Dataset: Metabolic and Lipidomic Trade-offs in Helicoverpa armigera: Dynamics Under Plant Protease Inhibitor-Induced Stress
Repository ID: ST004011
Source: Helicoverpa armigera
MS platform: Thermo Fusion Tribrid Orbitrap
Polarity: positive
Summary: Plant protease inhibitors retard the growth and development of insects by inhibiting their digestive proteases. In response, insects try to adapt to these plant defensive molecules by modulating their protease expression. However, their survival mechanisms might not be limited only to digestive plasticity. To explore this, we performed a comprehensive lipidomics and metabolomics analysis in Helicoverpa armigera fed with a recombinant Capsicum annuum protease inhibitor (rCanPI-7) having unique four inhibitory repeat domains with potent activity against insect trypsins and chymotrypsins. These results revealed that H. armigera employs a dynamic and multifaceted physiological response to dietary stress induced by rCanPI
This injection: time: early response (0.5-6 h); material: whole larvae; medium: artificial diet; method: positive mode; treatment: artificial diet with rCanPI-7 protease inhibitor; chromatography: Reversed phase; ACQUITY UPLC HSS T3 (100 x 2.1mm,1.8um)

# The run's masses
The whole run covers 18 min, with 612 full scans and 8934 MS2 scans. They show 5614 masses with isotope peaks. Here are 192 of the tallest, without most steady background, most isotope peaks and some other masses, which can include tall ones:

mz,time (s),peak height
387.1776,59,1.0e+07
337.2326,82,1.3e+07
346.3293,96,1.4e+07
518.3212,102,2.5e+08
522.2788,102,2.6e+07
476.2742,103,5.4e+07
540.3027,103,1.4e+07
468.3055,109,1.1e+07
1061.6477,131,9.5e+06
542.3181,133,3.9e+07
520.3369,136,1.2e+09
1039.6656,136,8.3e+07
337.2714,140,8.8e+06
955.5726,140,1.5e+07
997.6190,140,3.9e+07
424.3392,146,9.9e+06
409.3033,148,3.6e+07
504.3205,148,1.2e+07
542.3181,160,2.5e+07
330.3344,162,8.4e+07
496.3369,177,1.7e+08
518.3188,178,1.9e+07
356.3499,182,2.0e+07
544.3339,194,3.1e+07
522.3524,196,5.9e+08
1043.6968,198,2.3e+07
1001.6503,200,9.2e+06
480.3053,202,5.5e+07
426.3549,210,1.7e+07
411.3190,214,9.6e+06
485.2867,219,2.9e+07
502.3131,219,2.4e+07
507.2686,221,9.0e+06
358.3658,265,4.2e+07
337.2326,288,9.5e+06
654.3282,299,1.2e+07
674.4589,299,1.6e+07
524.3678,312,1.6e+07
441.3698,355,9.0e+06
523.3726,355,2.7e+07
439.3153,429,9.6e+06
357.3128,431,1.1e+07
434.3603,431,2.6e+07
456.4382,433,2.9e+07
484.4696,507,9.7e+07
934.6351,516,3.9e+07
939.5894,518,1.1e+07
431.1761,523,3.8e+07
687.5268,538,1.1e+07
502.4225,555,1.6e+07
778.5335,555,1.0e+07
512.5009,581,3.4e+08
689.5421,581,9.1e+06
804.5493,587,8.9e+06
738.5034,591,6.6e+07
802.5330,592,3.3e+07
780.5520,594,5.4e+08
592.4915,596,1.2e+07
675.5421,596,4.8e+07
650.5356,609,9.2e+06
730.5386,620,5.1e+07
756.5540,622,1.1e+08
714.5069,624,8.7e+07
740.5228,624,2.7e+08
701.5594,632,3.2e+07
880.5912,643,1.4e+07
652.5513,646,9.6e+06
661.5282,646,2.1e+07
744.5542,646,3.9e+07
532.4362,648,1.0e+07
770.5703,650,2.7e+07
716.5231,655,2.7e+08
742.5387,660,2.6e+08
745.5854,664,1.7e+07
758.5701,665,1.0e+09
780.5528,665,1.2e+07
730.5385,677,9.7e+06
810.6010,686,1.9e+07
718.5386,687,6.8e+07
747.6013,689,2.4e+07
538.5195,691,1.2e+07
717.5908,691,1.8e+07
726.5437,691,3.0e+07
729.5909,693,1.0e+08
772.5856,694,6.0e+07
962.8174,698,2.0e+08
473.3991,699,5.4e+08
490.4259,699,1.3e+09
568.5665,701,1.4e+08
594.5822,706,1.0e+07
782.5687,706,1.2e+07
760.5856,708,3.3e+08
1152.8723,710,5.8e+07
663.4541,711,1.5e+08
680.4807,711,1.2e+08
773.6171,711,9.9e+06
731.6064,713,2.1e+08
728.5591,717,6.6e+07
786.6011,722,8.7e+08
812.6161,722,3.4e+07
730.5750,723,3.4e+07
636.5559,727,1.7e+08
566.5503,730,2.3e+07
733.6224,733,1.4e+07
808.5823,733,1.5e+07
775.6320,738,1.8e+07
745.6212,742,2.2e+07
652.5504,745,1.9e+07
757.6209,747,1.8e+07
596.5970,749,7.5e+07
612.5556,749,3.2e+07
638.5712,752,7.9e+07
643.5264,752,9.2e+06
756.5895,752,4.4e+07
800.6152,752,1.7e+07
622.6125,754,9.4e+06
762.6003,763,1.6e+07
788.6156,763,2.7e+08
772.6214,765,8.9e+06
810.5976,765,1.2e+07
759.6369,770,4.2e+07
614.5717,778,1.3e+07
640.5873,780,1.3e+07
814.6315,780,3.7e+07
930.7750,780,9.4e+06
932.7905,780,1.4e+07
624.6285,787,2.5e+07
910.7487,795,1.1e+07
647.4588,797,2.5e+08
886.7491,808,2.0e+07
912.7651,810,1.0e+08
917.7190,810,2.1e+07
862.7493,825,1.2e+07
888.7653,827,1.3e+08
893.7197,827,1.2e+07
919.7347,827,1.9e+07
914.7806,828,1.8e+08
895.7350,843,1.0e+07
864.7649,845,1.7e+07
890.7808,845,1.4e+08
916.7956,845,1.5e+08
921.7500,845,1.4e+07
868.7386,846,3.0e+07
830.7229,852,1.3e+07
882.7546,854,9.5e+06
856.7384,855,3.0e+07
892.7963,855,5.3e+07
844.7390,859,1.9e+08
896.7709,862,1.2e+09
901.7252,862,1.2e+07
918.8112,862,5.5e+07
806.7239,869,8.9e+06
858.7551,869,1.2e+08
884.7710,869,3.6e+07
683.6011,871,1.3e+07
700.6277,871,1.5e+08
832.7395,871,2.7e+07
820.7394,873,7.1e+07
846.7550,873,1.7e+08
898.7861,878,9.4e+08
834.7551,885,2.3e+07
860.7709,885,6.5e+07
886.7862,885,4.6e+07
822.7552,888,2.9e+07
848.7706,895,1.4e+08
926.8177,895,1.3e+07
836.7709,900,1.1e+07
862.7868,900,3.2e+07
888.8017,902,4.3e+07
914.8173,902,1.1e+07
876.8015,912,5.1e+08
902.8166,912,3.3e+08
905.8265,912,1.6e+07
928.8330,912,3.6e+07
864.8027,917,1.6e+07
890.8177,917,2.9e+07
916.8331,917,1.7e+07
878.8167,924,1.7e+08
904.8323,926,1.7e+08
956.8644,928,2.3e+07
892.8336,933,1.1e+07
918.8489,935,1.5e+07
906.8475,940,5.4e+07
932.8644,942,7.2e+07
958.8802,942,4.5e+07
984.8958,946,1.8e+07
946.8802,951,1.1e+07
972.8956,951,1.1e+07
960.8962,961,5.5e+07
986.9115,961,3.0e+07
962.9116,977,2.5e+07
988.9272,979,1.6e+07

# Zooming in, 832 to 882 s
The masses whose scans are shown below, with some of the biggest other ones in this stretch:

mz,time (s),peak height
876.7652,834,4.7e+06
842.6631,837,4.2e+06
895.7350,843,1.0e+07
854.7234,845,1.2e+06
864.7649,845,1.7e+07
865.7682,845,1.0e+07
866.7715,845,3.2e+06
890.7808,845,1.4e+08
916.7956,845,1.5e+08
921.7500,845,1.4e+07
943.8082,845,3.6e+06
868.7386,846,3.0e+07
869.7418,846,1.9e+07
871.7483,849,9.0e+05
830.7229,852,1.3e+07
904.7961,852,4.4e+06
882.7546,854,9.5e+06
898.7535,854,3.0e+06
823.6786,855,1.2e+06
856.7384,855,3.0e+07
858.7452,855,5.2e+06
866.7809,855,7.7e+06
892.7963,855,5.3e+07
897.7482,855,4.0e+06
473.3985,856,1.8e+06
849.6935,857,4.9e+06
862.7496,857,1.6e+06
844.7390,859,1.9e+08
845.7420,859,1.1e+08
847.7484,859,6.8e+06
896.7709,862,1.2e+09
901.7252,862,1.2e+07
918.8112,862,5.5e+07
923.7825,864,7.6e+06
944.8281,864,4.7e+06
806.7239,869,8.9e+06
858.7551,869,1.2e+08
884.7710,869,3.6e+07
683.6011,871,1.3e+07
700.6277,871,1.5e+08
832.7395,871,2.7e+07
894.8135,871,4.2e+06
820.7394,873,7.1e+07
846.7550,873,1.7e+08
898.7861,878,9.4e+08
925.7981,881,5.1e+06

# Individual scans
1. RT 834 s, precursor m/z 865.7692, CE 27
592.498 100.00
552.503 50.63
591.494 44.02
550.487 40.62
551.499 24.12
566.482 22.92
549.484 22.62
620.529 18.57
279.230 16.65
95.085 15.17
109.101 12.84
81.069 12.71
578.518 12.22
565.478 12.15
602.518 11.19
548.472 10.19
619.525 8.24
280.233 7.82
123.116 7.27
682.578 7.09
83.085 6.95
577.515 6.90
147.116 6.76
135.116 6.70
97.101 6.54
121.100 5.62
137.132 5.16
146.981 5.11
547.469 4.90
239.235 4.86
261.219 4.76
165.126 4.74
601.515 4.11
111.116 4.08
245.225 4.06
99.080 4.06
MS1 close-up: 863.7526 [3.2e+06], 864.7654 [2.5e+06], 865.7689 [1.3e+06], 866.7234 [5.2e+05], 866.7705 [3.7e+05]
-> Tentative composition C53H102NO7+. What was isolated is the M+1 isotope of that ion.

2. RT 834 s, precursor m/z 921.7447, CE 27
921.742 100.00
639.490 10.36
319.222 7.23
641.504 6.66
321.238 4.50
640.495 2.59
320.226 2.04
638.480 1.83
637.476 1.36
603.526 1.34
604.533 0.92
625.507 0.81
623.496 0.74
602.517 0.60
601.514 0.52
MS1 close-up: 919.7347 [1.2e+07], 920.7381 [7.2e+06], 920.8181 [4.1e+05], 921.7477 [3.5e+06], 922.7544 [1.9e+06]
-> Tentative composition C57H102NaO7+.
Peak formulas, by exact mass: 921.742: C57H102NaO7+ precursor; 641.504: C39H70NaO5+; 637.476: C39H66NaO5+; 603.526: C37H72NaO4+; 319.222: C18H32NaO3+

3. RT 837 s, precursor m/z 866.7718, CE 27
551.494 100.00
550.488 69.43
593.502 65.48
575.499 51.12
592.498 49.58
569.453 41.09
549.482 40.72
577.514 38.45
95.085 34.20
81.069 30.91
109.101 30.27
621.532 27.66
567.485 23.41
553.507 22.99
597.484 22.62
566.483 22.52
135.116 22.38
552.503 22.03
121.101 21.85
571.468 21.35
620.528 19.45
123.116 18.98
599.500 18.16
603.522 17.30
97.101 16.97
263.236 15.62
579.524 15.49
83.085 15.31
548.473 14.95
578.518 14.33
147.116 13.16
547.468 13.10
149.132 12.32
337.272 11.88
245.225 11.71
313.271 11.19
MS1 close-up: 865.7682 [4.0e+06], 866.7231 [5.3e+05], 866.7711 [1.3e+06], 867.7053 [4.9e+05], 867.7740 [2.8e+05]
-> The ion is C53H102NO7+. Class: Glycerolipids. What was isolated is the M+2 isotope of that ion.

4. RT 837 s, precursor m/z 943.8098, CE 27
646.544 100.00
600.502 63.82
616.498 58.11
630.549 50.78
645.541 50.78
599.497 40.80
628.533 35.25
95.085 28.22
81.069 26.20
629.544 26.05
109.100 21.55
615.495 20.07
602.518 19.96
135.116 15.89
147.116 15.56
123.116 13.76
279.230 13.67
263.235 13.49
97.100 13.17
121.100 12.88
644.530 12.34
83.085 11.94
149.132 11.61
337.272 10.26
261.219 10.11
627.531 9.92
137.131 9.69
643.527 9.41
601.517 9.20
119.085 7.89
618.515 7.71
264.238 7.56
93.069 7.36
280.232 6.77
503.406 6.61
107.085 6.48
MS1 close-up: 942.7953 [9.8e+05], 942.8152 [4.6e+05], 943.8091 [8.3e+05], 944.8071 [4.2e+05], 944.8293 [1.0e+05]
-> Tentative composition C58H107N2O7+. Another ion of the same compound would help confirm this.
Peak formulas, by exact mass: 601.517: C39H69O4+; 337.272: C21H37O3+; 279.230: C18H31O2+; 263.235: C18H31O+; 261.219: C18H29O+; 149.132: C11H17+; 147.116: C11H15+; 137.131: C10H17+; 135.116: C10H15+; 123.116: C9H15+; 121.100: C9H13+; 119.085: C9H11+; 109.100: C8H13+; 107.085: C8H11+; 97.100: C7H13+; 95.085: C7H11+; 93.069: C7H9+; 83.085: C6H11+; 81.069: C6H9+

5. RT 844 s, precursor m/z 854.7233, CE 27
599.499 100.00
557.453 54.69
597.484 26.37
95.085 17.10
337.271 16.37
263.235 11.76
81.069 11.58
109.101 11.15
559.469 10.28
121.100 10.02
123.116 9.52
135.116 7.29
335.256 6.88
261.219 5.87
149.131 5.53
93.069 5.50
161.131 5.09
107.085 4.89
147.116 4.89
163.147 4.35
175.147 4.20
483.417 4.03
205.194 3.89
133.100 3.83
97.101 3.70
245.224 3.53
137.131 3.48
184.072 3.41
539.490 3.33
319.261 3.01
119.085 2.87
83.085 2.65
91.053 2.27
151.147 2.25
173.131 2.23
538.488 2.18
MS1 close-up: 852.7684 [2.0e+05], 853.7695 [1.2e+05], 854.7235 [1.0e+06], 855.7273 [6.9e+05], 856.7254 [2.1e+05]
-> triacylglycerol; TG 51:6; C54H92O6; [M+NH4]+.
Peak formulas, by exact mass: 599.499: C39H67O4+; 597.484: C39H65O4+; 559.469: C36H63O4+; 557.453: C36H61O4+; 483.417: C33H55O2+; 337.271: C21H37O3+; 335.256: C21H35O3+; 263.235: C18H31O+; 261.219: C18H29O+; 175.147: C13H19+; 163.147: C12H19+; 161.131: C12H17+; 149.131: C11H17+; 147.116: C11H15+; 135.116: C10H15+; 123.116: C9H15+; 121.100: C9H13+; 109.101: C8H13+; 107.085: C8H11+; 95.085: C7H11+; 93.069: C7H9+; 81.069: C6H9+

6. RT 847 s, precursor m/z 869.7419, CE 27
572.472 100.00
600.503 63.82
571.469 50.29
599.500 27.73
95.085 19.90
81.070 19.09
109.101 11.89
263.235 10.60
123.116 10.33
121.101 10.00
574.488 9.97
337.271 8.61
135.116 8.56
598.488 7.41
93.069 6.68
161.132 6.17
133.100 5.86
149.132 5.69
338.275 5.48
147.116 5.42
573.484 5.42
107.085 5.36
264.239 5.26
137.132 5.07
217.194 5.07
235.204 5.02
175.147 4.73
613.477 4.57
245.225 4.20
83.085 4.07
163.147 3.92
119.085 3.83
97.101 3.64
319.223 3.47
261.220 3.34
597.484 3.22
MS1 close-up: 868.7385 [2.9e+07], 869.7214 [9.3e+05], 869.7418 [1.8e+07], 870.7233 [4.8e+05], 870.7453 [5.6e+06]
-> Tentative composition C55H98NO6+.

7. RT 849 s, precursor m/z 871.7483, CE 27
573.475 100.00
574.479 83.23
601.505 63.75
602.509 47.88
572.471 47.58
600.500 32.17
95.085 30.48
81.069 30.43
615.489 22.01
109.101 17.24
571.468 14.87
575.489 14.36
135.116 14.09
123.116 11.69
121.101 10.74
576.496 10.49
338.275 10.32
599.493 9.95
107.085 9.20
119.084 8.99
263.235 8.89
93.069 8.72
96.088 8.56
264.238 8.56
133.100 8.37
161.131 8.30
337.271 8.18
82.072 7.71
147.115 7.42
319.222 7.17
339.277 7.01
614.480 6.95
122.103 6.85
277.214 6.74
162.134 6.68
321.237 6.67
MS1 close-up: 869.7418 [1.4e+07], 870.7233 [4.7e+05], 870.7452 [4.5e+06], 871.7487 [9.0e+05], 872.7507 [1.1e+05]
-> The ion is C54H99N2O6+. Another ion of the same compound would help confirm this.
Peak formulas, by exact mass: 602.509: C38H68NO4+; 599.493: C34H67N2O6+; 576.496: C36H66NO4+; 574.479: C36H64NO4+; 339.277: C23H35N2+; 337.271: C21H37O3+; 321.237: C15H33N2O5+; 319.222: C15H31N2O5+; 277.214: C18H29O2+; 263.235: C18H31O+; 161.131: C12H17+; 147.115: C11H15+; 135.116: C10H15+; 133.100: C10H13+; 123.116: C9H15+; 121.101: C9H13+; 119.084: C9H11+; 109.101: C8H13+; 107.085: C8H11+; 95.085: C7H11+; 93.069: C7H9+; 81.069: C6H9+

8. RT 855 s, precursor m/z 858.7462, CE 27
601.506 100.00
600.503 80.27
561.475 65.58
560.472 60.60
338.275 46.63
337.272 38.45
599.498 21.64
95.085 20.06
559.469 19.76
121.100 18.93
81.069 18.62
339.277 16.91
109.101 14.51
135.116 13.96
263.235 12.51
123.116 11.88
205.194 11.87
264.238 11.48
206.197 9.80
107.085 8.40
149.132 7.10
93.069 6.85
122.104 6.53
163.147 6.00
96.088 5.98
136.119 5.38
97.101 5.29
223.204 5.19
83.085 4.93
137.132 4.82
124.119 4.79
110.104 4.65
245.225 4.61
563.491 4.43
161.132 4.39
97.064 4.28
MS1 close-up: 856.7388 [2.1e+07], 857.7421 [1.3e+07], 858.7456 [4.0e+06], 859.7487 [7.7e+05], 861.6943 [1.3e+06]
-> Tentative composition C54H98NO6+. Class: Glycerolipids. What was isolated is the M+2 isotope of that ion.

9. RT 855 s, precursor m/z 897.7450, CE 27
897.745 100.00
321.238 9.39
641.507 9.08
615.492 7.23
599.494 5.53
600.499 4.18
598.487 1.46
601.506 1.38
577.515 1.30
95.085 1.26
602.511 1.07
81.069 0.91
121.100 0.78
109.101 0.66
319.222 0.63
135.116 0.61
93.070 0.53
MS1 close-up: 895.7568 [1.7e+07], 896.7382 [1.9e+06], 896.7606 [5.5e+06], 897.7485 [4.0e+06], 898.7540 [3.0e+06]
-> Tentative composition C55H102NaO7+.
Peak formulas, by exact mass: 897.745: C55H102NaO7+ precursor; 641.507: C39H70NaO5+; 599.494: C37H68NaO4+; 321.238: C18H34NaO3+; 135.116: C10H15+; 121.100: C9H13+; 109.101: C8H13+; 95.085: C7H11+; 93.070: C7H9+; 81.069: C6H9+

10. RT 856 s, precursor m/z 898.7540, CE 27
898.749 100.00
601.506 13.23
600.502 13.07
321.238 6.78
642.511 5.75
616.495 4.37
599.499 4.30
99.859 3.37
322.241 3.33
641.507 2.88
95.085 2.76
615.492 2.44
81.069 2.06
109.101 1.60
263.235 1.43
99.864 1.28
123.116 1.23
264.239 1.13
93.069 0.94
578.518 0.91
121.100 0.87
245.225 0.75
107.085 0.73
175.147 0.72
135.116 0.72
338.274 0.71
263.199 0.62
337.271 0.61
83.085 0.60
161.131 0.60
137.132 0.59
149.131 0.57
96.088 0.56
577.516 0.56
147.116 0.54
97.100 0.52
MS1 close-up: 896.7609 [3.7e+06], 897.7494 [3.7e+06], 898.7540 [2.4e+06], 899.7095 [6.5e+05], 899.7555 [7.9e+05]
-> The ion is C55H102NaO7+. Class: Glycerolipids. What was isolated is the M+1 isotope of that ion.

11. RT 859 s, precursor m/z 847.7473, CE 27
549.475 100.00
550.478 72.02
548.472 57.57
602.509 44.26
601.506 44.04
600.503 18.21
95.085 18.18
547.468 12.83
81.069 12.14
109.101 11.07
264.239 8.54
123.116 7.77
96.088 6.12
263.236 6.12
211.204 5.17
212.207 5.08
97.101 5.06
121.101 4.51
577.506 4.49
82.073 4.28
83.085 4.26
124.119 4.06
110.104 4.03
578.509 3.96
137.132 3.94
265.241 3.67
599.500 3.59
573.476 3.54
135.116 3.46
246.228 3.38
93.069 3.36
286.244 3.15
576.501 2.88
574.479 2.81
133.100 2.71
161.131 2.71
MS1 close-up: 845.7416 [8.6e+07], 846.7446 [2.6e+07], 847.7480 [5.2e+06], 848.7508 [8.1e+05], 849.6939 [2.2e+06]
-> Tentative composition C52H99N2O6+. Another ion of the same compound would help confirm this.
Peak formulas, by exact mass: 602.509: C38H68NO4+; 550.478: C34H64NO4+; 263.236: C18H31O+; 211.204: C14H27O+; 123.116: C9H15+; 121.101: C9H13+; 109.101: C8H13+; 97.101: C7H13+; 95.085: C7H11+; 83.085: C6H11+; 81.069: C6H9+

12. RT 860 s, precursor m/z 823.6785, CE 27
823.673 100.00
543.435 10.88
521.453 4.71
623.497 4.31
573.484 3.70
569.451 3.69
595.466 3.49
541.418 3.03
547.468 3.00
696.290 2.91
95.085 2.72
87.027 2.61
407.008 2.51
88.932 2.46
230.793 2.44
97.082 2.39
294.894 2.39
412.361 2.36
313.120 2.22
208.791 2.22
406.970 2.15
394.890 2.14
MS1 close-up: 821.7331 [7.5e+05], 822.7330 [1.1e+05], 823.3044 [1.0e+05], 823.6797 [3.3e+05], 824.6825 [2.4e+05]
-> Tentative composition C51H92NaO6+.
Peak formulas, by exact mass: 823.673: C51H92NaO6+ precursor; 623.497: C39H68NaO4+; 595.466: C37H64NaO4+; 95.085: C7H11+

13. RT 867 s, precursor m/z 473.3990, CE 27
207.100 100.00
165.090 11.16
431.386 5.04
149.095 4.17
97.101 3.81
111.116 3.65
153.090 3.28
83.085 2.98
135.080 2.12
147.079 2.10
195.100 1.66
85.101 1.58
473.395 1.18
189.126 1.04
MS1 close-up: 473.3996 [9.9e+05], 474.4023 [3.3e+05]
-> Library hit: alpha-TOCHOPHERYL ACETATE; C31H52O3; [M+H]+; CC(=O)Oc1c(C)c(C)c2c(c1C)CCC(C)(CCCC(C)CCCC(C)CCCC(C)C)O2. Branching and double-bond position are not determined by this spectrum. Class: Lipids and lipid-like molecules > Prenol lipids.
Peak formulas, by exact mass: 473.395: C31H53O3+ precursor; 431.386: C29H51O2+ (C2H2O lost); 207.100: C12H15O3+; 165.090: C10H13O2+; 153.090: C9H13O2+; 149.095: C10H13O+; 147.079: C10H11O+; 111.116: C8H15+; 97.101: C7H13+; 83.085: C6H11+

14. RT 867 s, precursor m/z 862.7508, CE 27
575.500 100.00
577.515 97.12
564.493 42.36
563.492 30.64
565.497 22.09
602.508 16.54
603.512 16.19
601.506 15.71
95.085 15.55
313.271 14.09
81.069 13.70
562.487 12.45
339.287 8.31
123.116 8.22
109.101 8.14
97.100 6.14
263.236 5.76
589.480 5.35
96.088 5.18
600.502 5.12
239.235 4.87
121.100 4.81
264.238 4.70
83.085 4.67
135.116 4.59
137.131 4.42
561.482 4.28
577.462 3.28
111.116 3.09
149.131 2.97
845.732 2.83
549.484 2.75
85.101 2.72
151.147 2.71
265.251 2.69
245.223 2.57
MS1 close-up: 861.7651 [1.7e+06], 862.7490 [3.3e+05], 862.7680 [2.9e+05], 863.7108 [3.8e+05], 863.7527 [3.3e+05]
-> The ion is C53H100NO7+. Class: Glycerolipids.
Peak formulas, by exact mass: 603.512: C35H71O7+; 589.480: C37H65O5+; 577.515: C37H69O4+; 575.500: C37H67O4+; 564.493: C35H66NO4+; 561.482: C36H65O4+; 339.287: C21H39O3+; 313.271: C19H37O3+; 263.236: C18H31O+; 239.235: C16H31O+; 137.131: C10H17+; 135.116: C10H15+; 123.116: C9H15+; 121.100: C9H13+; 109.101: C8H13+; 97.100: C7H13+; 95.085: C7H11+; 83.085: C6H11+; 81.069: C6H9+

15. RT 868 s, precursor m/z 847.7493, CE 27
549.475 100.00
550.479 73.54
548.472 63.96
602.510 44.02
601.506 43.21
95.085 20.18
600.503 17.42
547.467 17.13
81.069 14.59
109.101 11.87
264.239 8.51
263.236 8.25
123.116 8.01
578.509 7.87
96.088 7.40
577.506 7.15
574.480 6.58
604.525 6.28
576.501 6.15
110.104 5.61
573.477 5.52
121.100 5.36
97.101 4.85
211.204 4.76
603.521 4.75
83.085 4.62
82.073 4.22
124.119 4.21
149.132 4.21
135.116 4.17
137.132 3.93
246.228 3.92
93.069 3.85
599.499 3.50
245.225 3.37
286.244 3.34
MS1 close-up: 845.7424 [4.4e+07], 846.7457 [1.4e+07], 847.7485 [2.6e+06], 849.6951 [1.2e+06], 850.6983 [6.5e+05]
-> The ion is C52H99N2O6+. Another ion of the same compound would help confirm this.
Peak formulas, by exact mass: 604.525: C38H70NO4+; 602.510: C38H68NO4+; 578.509: C36H68NO4+; 574.480: C36H64NO4+; 573.477: C32H65N2O6+; 550.479: C34H64NO4+; 263.236: C18H31O+; 211.204: C14H27O+; 149.132: C11H17+; 135.116: C10H15+; 123.116: C9H15+; 121.100: C9H13+; 109.101: C8H13+; 97.101: C7H13+; 95.085: C7H11+; 83.085: C6H11+; 81.069: C6H9+

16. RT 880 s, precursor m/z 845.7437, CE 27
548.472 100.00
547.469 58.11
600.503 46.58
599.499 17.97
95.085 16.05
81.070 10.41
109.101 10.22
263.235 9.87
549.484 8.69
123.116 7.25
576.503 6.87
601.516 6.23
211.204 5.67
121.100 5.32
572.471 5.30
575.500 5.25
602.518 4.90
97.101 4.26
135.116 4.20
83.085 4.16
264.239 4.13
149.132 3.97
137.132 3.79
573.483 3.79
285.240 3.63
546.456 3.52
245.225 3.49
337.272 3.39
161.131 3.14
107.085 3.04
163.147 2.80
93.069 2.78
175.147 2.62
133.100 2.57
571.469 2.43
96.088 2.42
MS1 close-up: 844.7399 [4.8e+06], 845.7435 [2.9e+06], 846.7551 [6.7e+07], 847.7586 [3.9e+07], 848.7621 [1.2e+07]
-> The ion is C53H98NO6+. Class: Glycerolipids. What was isolated is the M+1 isotope of that ion.

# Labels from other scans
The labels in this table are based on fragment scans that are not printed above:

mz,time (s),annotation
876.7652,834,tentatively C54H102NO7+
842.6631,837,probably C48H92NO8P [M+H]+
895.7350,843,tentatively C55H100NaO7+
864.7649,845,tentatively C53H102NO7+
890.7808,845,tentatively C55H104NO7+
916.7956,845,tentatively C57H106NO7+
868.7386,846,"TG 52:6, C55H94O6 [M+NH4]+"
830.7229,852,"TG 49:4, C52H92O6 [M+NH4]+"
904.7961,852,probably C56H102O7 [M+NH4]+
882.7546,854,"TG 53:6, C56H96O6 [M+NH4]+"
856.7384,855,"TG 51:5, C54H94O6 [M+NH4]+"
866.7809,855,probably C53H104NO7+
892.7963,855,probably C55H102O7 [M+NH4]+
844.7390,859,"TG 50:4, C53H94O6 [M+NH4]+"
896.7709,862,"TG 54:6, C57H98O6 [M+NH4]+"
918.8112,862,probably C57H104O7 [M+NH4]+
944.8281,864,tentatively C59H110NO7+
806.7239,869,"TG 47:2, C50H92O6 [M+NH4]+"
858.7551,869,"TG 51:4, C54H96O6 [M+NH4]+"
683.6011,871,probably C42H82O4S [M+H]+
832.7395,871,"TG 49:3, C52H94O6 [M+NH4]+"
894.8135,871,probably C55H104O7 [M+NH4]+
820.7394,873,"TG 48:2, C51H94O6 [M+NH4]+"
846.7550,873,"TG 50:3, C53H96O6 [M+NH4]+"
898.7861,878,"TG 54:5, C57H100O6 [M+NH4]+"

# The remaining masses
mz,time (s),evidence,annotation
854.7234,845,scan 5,"TG 51:6, C54H92O6 [M+NH4]+"
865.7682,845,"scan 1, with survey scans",probably an isotope peak of 864.7649
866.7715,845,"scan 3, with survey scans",probably an isotope peak of 864.7649
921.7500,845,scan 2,tentatively C57H102NaO7+
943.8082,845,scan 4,tentatively C58H107N2O7+
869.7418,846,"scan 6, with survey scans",probably an isotope peak of 868.7386
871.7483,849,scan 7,probably C54H99N2O6+
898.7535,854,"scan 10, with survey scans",probably an isotope peak of 897.7482
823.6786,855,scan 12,tentatively C51H92NaO6+
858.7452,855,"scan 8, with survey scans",probably an isotope peak of 856.7384
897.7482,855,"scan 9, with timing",probably [M+Na]+ of the molecule that gives 892.7963 (C55H102O7)
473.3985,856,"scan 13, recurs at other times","putatively alpha-TOCHOPHERYL ACETATE or an isomer, C31H52O3 [M+H]+ (perhaps background, or a peak's tail)"
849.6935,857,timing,probably [M+Na]+ of the molecule that gives 844.7390 (TG 50:4)
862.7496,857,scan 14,C53H100NO7+
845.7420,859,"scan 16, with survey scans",probably an isotope peak of 844.7390
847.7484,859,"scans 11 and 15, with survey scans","probably an isotope peak of 844.7390, and not the ion that its scan alone suggests"
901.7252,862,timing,probably [M+Na]+ of the molecule that gives 896.7709 (TG 54:6)
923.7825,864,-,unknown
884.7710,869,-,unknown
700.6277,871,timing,probably [M+NH4]+ of the molecule that gives 683.6011 (C42H82O4S)
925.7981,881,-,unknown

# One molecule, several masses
- At 855 s, 2 masses probably come from one molecule, C55H102O7: 892.7963 [M+NH4]+ and 897.7482 [M+Na]+.
- At 859 s, 2 masses probably come from one molecule, TG 50:4 (C53H94O6): 844.7390 [M+NH4]+ and 849.6935 [M+Na]+.
- At 862 s, 2 masses probably come from one molecule, TG 54:6 (C57H98O6): 896.7709 [M+NH4]+ and 901.7252 [M+Na]+.
- At 871 s, 2 masses probably come from one molecule, C42H82O4S: 683.6011 [M+H]+ and 700.6277 [M+NH4]+.